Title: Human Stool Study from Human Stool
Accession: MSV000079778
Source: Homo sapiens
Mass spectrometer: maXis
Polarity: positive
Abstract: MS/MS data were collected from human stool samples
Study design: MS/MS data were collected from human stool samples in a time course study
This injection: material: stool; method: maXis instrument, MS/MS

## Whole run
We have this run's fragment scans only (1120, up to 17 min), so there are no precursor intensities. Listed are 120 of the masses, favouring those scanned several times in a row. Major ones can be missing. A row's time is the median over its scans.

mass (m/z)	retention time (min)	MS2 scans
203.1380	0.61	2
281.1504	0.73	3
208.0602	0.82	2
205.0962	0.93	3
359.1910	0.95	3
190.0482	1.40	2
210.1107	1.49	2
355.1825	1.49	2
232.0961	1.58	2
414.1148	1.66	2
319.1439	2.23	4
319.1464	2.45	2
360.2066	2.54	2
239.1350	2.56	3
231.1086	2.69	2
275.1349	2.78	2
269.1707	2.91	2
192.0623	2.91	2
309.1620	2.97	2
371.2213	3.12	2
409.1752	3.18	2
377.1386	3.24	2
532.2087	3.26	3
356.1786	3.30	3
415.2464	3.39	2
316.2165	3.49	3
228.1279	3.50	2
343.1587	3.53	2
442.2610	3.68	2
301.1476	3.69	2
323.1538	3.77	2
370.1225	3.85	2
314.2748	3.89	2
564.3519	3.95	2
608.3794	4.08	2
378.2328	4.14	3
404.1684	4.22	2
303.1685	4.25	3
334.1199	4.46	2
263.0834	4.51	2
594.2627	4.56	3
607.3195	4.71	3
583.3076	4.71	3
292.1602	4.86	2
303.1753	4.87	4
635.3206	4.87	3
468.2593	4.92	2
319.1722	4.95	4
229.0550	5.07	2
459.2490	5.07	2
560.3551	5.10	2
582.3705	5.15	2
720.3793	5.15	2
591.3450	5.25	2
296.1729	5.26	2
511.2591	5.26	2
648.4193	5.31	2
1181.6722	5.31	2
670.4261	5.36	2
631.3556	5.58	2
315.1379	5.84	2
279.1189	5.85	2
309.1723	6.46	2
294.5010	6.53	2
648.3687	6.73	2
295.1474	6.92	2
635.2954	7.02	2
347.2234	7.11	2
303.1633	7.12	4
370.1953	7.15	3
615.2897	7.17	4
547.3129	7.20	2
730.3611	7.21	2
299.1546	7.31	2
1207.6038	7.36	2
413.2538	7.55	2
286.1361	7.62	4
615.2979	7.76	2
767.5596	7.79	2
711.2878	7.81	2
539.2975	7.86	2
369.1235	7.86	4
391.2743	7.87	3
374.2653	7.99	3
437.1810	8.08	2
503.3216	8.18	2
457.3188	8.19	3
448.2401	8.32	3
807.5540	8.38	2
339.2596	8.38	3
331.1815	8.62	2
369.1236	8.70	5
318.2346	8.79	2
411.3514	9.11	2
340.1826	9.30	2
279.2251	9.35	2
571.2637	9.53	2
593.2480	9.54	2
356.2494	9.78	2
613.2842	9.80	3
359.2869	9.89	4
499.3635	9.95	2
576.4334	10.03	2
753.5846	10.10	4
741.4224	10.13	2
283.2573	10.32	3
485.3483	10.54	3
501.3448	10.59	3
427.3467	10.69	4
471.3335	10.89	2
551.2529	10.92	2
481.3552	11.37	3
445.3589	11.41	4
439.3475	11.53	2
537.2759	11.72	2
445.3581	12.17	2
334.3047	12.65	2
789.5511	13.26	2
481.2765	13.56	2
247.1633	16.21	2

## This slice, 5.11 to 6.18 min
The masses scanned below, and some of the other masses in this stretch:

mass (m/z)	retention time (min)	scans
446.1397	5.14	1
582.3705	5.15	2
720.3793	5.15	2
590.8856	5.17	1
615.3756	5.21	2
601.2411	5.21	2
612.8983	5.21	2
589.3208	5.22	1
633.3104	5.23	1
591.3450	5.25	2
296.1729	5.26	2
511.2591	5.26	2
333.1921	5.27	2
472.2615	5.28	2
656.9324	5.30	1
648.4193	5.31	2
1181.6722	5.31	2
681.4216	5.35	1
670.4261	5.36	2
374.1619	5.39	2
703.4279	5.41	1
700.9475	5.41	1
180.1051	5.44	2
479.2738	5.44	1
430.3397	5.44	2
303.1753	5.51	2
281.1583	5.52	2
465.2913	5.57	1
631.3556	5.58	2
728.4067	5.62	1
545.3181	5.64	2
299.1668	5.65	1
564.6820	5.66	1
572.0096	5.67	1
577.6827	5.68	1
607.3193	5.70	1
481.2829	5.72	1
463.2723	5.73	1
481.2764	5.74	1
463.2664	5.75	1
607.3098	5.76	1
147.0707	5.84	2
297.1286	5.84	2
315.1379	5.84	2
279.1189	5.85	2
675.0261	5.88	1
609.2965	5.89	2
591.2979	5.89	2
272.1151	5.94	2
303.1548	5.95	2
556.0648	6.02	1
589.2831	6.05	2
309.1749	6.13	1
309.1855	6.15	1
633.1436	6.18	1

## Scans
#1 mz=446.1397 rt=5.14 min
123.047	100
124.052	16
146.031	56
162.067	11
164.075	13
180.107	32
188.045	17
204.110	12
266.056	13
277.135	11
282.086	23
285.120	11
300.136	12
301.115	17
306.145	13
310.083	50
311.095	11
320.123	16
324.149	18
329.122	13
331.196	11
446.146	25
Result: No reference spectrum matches. Ranked ion formulas (unconfirmed): C21H24N3O6S+, score 0.16.

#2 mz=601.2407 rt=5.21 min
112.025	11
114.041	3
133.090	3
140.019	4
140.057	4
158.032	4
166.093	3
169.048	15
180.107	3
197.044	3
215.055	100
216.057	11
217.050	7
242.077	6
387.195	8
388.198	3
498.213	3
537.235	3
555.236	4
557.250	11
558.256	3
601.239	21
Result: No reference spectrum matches. Ranked ion formulas (unconfirmed): C30H37N2O11+, score 0.22. Mass differences fit CO2 to 557.250.

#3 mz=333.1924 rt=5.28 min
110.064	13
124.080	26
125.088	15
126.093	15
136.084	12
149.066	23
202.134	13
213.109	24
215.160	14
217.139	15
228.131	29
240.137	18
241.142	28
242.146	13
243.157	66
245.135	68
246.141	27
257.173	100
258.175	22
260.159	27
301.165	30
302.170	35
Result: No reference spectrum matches. No confident formula. Mass differences fit CH4O to 301.165. By mass alone: 126.093 C7H12NO+.

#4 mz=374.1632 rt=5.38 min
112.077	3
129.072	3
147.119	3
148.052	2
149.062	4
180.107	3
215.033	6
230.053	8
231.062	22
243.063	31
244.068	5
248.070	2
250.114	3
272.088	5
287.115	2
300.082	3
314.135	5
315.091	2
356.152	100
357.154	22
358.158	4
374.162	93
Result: Ion formula probably C20H24NO6+.

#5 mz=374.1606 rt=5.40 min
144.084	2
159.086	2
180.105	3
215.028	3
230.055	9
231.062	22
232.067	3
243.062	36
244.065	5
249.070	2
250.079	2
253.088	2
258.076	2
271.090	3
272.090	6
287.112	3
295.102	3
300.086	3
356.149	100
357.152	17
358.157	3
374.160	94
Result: Ion formula probably C20H24NO6+.

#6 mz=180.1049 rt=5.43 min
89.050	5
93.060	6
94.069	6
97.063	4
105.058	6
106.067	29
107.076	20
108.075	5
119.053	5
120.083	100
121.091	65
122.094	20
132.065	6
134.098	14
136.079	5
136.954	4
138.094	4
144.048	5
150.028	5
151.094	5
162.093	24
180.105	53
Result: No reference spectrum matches. No confident formula. Mass differences fit H2O to 162.093, C2H4O2 to 120.083.

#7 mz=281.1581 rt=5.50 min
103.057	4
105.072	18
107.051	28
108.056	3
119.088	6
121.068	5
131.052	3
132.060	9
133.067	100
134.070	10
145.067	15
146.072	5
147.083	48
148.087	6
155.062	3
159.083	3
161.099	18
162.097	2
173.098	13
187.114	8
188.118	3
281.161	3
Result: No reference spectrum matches. Ranked ion formulas (unconfirmed): C16H25O2S+, score 0.57.

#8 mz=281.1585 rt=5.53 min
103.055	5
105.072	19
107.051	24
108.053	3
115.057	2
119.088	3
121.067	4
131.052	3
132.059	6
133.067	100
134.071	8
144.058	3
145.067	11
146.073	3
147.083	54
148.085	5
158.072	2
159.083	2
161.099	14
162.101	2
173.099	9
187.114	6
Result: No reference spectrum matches. Ranked ion formulas (unconfirmed): C16H25O2S+, score 0.39.

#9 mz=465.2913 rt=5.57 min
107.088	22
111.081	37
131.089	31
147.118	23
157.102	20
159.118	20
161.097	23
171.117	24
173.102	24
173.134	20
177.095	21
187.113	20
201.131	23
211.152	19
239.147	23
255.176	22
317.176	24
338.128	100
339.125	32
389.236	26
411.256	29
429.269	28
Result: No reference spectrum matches. No confident formula. Mass differences fit 2 H2O to 429.269.

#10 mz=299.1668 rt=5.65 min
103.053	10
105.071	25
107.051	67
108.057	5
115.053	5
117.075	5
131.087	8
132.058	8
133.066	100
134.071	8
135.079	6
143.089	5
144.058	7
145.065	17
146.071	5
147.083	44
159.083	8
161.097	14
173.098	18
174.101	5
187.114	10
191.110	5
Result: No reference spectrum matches. Ranked ion formulas (unconfirmed): C16H27O3S+, score 0.69. The first would be C16H26O3S as [M+H]+.

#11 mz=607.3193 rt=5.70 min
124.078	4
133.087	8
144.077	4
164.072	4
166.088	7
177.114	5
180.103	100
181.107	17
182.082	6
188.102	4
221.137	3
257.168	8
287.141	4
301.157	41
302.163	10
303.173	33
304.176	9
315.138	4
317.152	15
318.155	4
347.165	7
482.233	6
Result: C33H43N4O7+; most likely C33H42N4O7 as [M+H]+. No structure assigned.

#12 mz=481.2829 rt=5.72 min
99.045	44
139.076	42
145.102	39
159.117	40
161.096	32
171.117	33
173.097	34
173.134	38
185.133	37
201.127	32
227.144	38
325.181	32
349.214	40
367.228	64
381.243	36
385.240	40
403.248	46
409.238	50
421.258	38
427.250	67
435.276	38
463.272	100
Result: C26H41O8+; most likely C26H40O8 as [M+H]+. No structure assigned. A better scan would help confirm this.

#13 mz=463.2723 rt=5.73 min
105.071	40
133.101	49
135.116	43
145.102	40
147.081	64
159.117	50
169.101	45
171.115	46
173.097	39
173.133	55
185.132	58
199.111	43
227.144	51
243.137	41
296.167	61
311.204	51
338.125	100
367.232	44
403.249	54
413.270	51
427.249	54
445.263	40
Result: Comes out with scan 12, and together they fit one molecule, C26H40O8, as [M+H]+ there and [M+H-H2O]+ here. That would make the ion C26H39O7+.

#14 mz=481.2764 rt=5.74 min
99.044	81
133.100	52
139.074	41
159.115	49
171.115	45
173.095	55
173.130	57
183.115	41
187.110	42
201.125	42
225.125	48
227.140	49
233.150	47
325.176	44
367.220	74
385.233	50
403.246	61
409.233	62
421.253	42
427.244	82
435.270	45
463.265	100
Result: C26H41O8+; most likely C26H40O8 as [M+H]+. No structure assigned.

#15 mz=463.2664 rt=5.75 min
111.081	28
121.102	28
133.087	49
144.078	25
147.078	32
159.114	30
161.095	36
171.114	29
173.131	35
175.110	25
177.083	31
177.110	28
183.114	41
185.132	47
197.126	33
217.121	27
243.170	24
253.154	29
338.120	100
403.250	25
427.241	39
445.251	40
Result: Ion formula probably C26H39O7+. A better scan would help confirm this.

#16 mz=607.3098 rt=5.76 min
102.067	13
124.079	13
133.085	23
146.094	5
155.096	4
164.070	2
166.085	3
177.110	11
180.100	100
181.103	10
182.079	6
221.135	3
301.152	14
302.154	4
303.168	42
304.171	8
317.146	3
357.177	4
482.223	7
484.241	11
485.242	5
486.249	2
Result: C33H43N4O7+; most likely C33H42N4O7 as [M+H]+. No structure assigned.

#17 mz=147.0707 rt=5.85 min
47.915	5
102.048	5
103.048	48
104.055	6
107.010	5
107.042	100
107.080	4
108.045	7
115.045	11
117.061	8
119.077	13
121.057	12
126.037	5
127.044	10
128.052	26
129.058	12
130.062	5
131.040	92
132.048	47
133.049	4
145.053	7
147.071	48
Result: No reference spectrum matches. No confident formula. Mass differences fit CO to 119.077, CH4O to 115.045.

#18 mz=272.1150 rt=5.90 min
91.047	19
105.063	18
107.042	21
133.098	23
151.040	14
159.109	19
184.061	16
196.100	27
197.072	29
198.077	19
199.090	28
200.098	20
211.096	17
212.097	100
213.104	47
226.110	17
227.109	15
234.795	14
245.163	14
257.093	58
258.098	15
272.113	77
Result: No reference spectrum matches. No confident formula. Mass differences fit CH2O2 to 226.110.

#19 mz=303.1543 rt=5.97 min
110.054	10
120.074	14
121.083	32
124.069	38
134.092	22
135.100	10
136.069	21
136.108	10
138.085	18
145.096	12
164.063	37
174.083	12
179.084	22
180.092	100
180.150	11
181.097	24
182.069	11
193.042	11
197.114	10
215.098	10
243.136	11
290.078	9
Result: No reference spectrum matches. No confident formula. By mass alone: 135.100 C6H15O3+.

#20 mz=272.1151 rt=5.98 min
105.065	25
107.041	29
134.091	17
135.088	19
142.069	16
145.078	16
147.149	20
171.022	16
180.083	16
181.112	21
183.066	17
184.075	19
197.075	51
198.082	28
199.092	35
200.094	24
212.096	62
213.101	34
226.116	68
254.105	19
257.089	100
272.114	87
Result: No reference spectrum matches. No confident formula. Mass differences fit H2O to 254.105, C2H4O2 to 212.096.

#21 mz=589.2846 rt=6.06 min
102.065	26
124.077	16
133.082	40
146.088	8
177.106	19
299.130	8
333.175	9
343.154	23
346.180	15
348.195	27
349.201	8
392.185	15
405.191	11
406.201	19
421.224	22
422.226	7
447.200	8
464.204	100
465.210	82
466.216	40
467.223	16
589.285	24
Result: Level 4: C31H34F2N8O2 | [M+H]+.

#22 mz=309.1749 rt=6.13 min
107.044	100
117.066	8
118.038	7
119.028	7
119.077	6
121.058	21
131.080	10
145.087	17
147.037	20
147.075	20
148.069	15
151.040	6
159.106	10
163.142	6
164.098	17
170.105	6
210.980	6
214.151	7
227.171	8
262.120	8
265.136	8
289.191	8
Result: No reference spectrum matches. No confident formula. By mass alone: 163.142 C7H19N2O2+, 147.075 C5H11N2O3+, 131.080 C5H11N2O2+.

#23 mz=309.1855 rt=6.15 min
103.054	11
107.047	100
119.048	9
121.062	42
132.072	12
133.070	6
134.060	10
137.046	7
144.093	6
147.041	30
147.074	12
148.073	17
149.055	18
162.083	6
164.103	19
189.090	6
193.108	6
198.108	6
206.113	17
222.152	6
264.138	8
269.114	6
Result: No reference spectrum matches. No confident formula.

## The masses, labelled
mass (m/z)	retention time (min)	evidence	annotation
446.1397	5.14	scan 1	not assigned
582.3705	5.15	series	probably a PEG-type polymer or detergent, in a series 44.026 Da apart in neutral mass
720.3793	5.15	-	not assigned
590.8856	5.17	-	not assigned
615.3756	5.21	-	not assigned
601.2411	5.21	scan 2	not assigned
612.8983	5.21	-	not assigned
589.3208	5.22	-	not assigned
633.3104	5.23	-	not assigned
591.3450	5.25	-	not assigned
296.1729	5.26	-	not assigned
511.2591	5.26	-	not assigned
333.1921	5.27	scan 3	not assigned
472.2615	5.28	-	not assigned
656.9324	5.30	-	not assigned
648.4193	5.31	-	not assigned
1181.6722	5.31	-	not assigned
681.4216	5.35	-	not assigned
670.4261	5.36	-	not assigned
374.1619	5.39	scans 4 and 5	tentatively C20H24NO6+
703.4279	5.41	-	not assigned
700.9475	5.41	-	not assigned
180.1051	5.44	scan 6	not assigned
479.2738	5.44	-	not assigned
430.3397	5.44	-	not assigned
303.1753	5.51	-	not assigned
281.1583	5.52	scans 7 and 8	not assigned
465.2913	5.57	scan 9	not assigned
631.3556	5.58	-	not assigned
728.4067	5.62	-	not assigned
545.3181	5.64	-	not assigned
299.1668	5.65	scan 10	not assigned
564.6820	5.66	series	probably a PEG-type polymer or detergent, in a series 44.026 Da apart in neutral mass
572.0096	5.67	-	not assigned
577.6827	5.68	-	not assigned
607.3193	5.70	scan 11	probably C33H42N4O7 [M+H]+
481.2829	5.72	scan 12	probably C26H40O8 [M+H]+
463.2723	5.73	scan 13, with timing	probably [M+H-H2O]+ of the molecule that gives 481.2829 (C26H40O8)
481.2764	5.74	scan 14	probably C26H40O8 [M+H]+
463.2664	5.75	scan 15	tentatively C26H39O7+
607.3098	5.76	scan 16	probably C33H42N4O7 [M+H]+
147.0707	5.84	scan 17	not assigned
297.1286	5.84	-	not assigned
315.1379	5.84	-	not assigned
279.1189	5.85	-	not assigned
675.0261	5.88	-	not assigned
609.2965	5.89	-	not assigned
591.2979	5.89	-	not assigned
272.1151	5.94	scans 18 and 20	not assigned
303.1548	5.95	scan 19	not assigned
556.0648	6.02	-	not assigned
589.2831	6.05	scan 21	probably C31H34F2N8O2 [M+H]+
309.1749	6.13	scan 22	not assigned
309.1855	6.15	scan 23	not assigned
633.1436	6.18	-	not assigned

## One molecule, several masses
- At 5.72 min, 2 masses probably come from one molecule, C26H40O8: 481.2829 [M+H]+ and 463.2723 [M+H-H2O]+.